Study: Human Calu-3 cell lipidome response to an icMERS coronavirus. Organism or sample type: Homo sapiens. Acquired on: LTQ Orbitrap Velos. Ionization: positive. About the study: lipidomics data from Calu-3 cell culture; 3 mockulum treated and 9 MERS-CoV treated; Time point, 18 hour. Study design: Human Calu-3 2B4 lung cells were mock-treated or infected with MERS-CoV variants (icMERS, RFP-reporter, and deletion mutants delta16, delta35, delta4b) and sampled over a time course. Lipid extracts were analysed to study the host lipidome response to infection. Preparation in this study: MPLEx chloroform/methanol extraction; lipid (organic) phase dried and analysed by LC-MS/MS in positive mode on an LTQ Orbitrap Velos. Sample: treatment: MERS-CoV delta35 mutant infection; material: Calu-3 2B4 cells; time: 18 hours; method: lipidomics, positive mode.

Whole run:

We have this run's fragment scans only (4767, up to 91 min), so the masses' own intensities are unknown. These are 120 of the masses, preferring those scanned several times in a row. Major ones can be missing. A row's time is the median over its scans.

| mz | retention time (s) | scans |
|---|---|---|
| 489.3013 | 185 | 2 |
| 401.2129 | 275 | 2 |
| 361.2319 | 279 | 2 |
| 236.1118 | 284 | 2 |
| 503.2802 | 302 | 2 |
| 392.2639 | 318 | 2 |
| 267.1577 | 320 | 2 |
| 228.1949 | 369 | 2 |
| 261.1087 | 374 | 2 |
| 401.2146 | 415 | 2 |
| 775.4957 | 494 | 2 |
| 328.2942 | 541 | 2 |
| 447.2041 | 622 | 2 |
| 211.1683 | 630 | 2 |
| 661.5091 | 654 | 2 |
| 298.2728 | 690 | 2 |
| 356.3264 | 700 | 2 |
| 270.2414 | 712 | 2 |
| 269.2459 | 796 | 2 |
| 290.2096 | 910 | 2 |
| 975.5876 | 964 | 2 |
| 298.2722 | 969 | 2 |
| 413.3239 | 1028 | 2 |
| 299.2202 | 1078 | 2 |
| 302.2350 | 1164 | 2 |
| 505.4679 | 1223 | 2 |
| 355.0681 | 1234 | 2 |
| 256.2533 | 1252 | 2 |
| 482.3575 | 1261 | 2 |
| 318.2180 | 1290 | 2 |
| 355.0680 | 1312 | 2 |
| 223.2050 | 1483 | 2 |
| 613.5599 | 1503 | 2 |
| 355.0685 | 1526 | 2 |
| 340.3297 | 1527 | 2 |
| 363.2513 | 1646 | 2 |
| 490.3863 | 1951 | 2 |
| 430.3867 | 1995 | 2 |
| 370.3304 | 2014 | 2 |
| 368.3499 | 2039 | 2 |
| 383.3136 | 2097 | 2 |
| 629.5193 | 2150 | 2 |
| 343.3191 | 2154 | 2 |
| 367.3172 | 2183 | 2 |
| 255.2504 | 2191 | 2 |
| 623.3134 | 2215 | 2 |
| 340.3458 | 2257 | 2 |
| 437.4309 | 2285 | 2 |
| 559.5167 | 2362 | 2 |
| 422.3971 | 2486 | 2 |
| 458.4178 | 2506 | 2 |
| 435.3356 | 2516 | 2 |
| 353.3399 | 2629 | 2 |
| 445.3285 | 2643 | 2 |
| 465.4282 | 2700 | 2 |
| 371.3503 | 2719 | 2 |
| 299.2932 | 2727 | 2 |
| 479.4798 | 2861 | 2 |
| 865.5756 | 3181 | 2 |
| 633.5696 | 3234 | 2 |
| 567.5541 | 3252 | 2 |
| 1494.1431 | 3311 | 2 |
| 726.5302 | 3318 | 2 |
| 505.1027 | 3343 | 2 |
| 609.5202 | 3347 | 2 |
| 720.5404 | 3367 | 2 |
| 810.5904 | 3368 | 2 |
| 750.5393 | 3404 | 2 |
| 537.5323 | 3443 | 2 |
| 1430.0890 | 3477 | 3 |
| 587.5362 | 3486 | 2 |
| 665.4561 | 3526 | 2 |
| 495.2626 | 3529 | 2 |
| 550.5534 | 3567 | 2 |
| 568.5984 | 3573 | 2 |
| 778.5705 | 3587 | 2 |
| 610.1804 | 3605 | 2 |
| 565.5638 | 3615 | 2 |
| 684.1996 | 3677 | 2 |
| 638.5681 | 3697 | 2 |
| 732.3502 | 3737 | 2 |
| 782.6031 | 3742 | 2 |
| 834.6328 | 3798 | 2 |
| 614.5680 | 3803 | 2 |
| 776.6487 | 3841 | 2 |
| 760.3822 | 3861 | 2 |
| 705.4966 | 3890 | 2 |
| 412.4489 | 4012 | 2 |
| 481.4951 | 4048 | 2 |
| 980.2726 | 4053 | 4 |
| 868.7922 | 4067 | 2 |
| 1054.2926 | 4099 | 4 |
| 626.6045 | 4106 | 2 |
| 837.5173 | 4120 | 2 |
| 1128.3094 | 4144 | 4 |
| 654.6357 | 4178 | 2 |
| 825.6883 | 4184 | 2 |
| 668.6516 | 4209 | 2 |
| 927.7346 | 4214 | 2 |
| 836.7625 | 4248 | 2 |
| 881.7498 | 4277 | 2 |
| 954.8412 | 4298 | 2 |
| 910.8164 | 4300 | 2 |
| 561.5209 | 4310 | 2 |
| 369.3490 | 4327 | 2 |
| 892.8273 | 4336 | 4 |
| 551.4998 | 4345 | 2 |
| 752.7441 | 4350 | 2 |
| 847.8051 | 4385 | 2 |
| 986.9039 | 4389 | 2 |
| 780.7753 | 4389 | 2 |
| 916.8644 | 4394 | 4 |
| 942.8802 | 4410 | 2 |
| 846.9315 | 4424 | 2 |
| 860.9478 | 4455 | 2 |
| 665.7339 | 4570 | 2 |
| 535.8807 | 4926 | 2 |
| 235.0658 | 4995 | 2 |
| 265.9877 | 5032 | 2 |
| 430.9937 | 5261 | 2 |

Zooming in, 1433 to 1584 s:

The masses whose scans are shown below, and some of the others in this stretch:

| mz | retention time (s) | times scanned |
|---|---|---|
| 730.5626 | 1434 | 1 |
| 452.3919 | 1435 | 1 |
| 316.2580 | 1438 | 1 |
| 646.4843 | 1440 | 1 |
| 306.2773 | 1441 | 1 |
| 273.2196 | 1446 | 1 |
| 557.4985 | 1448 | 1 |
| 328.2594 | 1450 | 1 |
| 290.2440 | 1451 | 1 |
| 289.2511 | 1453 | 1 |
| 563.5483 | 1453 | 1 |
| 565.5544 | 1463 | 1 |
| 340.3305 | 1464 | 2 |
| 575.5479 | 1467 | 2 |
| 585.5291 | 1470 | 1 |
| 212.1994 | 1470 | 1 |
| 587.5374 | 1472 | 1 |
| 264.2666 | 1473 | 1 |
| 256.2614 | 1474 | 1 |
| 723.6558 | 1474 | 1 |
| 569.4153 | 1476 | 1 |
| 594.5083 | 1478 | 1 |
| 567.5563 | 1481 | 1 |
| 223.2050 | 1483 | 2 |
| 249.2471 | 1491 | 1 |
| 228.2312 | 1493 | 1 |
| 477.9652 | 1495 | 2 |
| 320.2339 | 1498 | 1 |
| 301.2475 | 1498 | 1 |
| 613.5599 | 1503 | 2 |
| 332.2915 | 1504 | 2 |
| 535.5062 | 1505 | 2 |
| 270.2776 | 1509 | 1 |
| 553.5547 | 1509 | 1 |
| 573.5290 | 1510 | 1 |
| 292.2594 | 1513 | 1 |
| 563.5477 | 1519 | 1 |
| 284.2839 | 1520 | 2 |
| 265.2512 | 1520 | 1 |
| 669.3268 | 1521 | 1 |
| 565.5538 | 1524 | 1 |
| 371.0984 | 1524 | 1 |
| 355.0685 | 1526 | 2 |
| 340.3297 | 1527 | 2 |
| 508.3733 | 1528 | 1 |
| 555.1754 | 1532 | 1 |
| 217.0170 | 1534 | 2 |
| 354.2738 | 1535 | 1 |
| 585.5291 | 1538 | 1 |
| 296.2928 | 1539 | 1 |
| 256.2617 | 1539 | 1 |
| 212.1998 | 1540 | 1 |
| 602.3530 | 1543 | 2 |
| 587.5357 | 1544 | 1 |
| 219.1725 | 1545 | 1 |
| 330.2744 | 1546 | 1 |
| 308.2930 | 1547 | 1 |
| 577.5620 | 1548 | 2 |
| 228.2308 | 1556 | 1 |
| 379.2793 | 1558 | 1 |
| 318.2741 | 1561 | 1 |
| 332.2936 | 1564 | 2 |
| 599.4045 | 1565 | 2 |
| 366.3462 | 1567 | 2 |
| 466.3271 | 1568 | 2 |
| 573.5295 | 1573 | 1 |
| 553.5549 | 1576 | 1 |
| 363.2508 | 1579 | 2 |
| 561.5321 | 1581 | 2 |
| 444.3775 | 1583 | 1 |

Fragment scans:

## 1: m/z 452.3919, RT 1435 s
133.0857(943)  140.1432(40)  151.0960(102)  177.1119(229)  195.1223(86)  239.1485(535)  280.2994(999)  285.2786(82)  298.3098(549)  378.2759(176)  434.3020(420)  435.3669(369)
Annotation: Tentative composition C24H54NO6+. Class: Organooxygen compounds.
Annotated peaks: m/z 435.3669 C24H51O6+ | m/z 239.1485 C10H23O6+ | m/z 195.1223 C8H19O5+ | m/z 151.0960 C6H15O4+

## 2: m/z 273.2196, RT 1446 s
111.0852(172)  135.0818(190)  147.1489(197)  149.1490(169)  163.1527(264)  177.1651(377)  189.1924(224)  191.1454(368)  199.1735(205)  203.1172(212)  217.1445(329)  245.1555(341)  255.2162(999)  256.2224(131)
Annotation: Tentative composition C19H29O+. May be an in-source fragment. Some main peaks are unassigned, so the spectrum may be mixed.

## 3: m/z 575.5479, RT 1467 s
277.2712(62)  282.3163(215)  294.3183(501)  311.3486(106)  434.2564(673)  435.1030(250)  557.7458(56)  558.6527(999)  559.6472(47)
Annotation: Ion formula C37H71N2O2+; adduct and structure open. A better scan would help confirm this. Some main peaks are unassigned, so the spectrum may be mixed.

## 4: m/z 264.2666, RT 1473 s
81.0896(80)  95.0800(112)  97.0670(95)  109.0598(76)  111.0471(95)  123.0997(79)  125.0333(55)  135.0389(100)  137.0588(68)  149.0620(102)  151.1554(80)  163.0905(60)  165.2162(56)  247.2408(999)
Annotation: Tentative composition C18H34N+.
Annotated peaks: m/z 247.2408 C18H31+

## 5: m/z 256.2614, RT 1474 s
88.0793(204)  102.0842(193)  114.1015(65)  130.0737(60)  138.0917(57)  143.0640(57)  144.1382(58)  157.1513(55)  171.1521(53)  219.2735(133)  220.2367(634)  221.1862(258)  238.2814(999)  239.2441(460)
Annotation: Tentative composition C16H34NO+. A better scan would help confirm this. Some main peaks are unassigned, so the spectrum may be mixed.

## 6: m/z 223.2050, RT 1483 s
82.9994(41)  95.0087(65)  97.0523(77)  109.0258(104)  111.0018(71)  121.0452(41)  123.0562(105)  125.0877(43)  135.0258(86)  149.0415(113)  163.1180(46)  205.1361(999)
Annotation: Ion formula C15H27O+; adduct and structure open. A better scan would help confirm this. Some main peaks are unassigned, so the spectrum may be mixed.

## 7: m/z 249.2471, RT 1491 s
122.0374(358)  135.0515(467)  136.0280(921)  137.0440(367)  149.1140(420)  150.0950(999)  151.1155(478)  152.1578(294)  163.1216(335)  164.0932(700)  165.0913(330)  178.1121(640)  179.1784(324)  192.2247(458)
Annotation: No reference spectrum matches. No confident formula.

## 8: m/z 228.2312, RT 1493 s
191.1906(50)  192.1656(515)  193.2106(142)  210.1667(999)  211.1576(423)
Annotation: Tentative composition C14H30NO+. A better scan would help confirm this. Some main peaks are unassigned, so the spectrum may be mixed.

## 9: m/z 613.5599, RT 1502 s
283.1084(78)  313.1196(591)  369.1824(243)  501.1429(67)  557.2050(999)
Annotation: Tentative composition C38H74N2NaO2+. This ion alone may not settle the call.

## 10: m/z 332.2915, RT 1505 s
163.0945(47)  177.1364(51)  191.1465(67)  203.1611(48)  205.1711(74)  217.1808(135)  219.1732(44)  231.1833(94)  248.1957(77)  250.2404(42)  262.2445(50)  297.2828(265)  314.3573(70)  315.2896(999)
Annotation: Tentative composition C22H38NO+. A better scan would help confirm this.

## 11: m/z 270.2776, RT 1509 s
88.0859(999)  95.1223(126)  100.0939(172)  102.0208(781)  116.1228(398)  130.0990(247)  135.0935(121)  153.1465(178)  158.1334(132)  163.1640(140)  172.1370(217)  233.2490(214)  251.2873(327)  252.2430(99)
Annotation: Tentative composition C17H36NO+. A better scan would help confirm this.

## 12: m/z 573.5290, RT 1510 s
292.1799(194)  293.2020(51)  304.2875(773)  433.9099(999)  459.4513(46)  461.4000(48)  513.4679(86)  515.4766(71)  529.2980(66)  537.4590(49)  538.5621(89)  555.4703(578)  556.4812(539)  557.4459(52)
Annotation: Ion formula C35H70N2NaO2+; adduct and structure open. This ion alone may not settle the call.

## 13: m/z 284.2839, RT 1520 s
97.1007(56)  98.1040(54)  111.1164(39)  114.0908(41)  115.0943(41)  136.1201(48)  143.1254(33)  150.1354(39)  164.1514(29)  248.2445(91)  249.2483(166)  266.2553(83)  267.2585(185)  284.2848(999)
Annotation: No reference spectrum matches. No confident formula. Neutral losses: NH3 to 267.2585, H2O + NH3 to 249.2483.

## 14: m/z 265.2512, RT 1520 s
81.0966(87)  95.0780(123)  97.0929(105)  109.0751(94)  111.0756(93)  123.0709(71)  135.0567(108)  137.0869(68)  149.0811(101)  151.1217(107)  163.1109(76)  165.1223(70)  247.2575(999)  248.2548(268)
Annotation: Tentative composition C18H33O+. A better scan would help confirm this. Some main peaks are unassigned, so the spectrum may be mixed.

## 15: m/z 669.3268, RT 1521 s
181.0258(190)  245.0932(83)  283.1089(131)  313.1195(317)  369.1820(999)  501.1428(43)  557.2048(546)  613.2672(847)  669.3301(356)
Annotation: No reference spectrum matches. Ranked ion formulas (unconfirmed): C41H46N2NaO5+, score 0.29. Neutral losses: C4H8 to 613.2672.

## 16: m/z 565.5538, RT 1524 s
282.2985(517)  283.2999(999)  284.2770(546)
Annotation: Tentative composition C36H71N2O2+. What was isolated is the M+2 isotope of that ion.

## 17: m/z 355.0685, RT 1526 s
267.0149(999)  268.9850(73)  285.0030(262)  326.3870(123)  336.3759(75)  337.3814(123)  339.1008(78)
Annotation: Reads as siloxane background ion. A better scan would help confirm this.

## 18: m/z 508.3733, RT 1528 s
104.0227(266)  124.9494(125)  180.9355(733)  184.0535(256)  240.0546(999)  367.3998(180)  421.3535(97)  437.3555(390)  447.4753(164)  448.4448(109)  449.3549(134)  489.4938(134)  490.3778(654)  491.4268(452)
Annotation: Tentative composition C26H55NO6P+.

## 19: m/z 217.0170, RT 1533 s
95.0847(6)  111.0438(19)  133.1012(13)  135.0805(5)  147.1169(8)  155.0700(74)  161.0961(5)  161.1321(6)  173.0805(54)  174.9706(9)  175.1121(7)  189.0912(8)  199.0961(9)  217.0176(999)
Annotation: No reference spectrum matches. No confident formula. Neutral losses: C3H6 to 174.9706. By mass alone: 111.0438 C6H7O2+.

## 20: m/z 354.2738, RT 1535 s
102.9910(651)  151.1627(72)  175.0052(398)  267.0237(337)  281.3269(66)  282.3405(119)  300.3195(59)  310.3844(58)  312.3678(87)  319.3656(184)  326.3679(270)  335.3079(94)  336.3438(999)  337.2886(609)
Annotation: Tentative composition C22H37NNaO+. This ion alone may not settle the call.

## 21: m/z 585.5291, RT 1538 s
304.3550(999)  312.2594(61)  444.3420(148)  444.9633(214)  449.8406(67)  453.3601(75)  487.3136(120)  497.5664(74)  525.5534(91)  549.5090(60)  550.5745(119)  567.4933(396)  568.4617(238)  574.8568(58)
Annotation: Ion formula C36H70N2NaO2+; adduct and structure open. This ion alone may not settle the call. Some main peaks are unassigned, so the spectrum may be mixed.

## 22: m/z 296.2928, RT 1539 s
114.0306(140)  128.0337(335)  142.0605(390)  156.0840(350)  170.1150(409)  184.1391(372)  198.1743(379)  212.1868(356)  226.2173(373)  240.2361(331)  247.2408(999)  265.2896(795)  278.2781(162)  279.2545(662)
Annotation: Ion formula C19H38NO+; adduct and structure open. Some main peaks are unassigned, so the spectrum may be mixed.

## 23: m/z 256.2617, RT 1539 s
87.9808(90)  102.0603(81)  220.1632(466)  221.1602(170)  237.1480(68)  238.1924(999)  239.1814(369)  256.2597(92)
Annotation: Tentative composition C16H34NO+. A better scan would help confirm this. Some main peaks are unassigned, so the spectrum may be mixed.

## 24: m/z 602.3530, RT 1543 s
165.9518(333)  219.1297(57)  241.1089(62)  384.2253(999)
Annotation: Likely Cn1c(=O)n(Cc2cc(C(C)(C)C)c(O)c(C(C)(C)C)c2)c(=O)n(Cc2cc(C(C)(C)C)c(O)c(C(C)(C)C)c2)c1=O (C34H49N3O5, [M+Na]+). Class: Benzene and substituted derivatives. A better scan would help confirm this.
Annotated peaks: m/z 384.2253 C20H31N3NaO3+
Ranked candidates for C34H49N3O5 [M+Na]+: Cn1c(=O)n(Cc2cc(C(C)(C)C)c(O)c(C(C)(C)C)c2)c(=O)n(Cc2cc(C(C)(C)C)c(O)c(C(C)(C)C)c2)c1=O, p=0.73 | something else, p=0.27

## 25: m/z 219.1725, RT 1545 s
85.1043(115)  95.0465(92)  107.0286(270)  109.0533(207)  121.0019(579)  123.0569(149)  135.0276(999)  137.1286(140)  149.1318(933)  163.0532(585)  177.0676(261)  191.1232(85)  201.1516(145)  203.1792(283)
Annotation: Tentative composition C15H23O+. A better scan would help confirm this. Some main peaks are unassigned, so the spectrum may be mixed.

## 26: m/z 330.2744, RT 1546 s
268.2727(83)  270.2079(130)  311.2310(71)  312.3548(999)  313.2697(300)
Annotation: Ion formula C20H37NNaO+; adduct and structure open. This ion alone may not settle the call.

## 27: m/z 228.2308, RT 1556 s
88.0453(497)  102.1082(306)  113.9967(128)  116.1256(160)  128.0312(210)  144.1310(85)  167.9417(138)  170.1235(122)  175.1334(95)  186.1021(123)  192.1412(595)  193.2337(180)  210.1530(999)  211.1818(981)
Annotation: Tentative composition C14H30NO+. Some main peaks are unassigned, so the spectrum may be mixed.

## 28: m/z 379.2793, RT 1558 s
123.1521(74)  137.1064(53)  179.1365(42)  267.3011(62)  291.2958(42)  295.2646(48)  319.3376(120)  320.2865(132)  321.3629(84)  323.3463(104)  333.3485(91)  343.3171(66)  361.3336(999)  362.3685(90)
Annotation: Ion formula C21H40NaO4+; adduct and structure open. This ion alone may not settle the call.

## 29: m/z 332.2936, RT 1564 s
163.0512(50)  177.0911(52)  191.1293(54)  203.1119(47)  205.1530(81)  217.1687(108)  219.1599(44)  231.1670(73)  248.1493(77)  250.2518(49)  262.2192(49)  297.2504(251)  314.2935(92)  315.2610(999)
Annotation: Ion formula C22H38NO+; adduct and structure open. A better scan would help confirm this. Some main peaks are unassigned, so the spectrum may be mixed.

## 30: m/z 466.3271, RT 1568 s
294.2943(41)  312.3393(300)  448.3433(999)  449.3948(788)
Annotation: Ion formula C23H49NO6P+; adduct and structure open. A better scan would help confirm this. Some main peaks are unassigned, so the spectrum may be mixed.

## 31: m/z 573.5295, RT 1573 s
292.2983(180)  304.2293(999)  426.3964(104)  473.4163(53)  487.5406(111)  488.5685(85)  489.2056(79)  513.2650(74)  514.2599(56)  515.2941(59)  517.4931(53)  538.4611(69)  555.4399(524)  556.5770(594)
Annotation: Ion formula C35H70N2NaO2+; adduct and structure open. This ion alone may not settle the call.

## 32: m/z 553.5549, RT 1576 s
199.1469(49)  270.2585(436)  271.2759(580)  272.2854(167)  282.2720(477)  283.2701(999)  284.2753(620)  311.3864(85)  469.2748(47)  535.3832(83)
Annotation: Tentative composition C35H71N2O2+. What was isolated is the M+2 isotope of that ion.

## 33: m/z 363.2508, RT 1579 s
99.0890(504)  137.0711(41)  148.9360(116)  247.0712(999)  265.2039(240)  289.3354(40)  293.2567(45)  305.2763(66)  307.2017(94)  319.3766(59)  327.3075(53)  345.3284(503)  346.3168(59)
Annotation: Ion formula C22H35O4+; adduct and structure open. A better scan would help confirm this. Some main peaks are unassigned, so the spectrum may be mixed.

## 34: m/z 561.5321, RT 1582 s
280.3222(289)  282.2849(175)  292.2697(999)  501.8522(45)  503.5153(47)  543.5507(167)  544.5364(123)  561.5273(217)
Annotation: Tentative composition C34H70N2NaO2+. This ion alone may not settle the call. Some main peaks are unassigned, so the spectrum may be mixed.

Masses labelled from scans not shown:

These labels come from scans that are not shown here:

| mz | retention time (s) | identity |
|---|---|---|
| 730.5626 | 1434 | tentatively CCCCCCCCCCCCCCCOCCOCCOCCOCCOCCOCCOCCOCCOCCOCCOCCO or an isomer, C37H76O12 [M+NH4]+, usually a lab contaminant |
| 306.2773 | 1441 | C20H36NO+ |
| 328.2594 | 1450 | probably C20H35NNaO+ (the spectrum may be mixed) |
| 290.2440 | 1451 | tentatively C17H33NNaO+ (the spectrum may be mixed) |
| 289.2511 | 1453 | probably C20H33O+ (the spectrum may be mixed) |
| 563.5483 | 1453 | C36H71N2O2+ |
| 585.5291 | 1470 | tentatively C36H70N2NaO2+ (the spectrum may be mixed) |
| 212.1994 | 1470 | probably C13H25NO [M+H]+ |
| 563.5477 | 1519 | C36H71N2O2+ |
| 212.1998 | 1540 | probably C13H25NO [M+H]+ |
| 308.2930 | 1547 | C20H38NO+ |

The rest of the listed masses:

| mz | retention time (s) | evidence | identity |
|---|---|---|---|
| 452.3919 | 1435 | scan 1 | tentatively C24H54NO6+ |
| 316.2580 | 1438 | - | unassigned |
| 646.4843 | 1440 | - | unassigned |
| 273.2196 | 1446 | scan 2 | tentatively C19H29O+ (the spectrum may be mixed) |
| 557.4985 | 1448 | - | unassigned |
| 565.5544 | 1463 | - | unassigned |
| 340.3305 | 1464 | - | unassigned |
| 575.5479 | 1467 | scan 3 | probably C37H71N2O2+ (the spectrum may be mixed) |
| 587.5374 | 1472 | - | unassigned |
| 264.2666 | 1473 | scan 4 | tentatively C18H34N+ |
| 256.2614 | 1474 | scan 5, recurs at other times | tentatively C16H34NO+ (the spectrum may be mixed) (perhaps background, or a peak's tail) |
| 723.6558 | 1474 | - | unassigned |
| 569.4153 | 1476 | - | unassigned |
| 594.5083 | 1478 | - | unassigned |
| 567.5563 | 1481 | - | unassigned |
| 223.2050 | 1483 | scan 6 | probably C15H27O+ (the spectrum may be mixed) |
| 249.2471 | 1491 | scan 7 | unassigned |
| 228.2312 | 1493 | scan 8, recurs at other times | tentatively C14H30NO+ (the spectrum may be mixed) (perhaps background, or a peak's tail) |
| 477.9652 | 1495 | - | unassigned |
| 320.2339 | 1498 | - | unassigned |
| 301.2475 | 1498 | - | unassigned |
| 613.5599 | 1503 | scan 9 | tentatively C38H74N2NaO2+ |
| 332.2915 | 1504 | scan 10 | tentatively C22H38NO+ |
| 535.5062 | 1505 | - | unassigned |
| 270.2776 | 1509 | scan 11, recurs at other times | tentatively C17H36NO+ (perhaps background, or a peak's tail) |
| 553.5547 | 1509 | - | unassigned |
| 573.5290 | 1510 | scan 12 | probably C35H70N2NaO2+ |
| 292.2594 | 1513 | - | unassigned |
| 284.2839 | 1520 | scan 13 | unassigned |
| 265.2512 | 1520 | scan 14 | tentatively C18H33O+ (the spectrum may be mixed) |
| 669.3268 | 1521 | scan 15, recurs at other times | unassigned (perhaps background, or a peak's tail) |
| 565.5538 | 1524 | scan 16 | perhaps an isotope peak of C36H71N2O2+ |
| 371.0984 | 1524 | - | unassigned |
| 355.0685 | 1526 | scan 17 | probably a siloxane background ion |
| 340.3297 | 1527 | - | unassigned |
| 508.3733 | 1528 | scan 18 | tentatively C26H55NO6P+ |
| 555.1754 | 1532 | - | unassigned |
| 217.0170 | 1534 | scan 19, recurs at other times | unassigned (perhaps background, or a peak's tail) |
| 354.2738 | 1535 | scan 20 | tentatively C22H37NNaO+ |
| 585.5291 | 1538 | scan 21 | probably C36H70N2NaO2+ (the spectrum may be mixed) |
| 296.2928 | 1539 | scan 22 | probably C19H38NO+ (the spectrum may be mixed) |
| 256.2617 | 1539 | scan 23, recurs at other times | tentatively C16H34NO+ (the spectrum may be mixed) (perhaps background, or a peak's tail) |
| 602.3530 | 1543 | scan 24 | likely Cn1c(=O)n(Cc2cc(C(C)(C)C)c(O)c(C(C)(C)C)c2)c(=O)n(Cc2cc(C(C)(C)C)c(O)c(C(C)(C)C)c2)c1=O, C34H49N3O5 [M+Na]+, usually a lab contaminant |
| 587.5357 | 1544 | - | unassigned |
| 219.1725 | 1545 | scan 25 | tentatively C15H23O+ (the spectrum may be mixed) |
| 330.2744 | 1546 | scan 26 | probably C20H37NNaO+ |
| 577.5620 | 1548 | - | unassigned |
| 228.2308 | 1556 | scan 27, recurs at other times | tentatively C14H30NO+ (the spectrum may be mixed) (perhaps background, or a peak's tail) |
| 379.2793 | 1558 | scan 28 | probably C21H40NaO4+ |
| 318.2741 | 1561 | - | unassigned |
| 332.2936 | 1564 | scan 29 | probably C22H38NO+ (the spectrum may be mixed) |
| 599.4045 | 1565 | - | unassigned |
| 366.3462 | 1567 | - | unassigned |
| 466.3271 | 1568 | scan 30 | probably C23H49NO6P+ (the spectrum may be mixed) |
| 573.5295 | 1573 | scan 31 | probably C35H70N2NaO2+ |
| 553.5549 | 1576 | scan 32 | perhaps an isotope peak of C35H71N2O2+ |
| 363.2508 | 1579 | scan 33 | probably C22H35O4+ (the spectrum may be mixed) |
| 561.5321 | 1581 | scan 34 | tentatively C34H70N2NaO2+ (the spectrum may be mixed) |
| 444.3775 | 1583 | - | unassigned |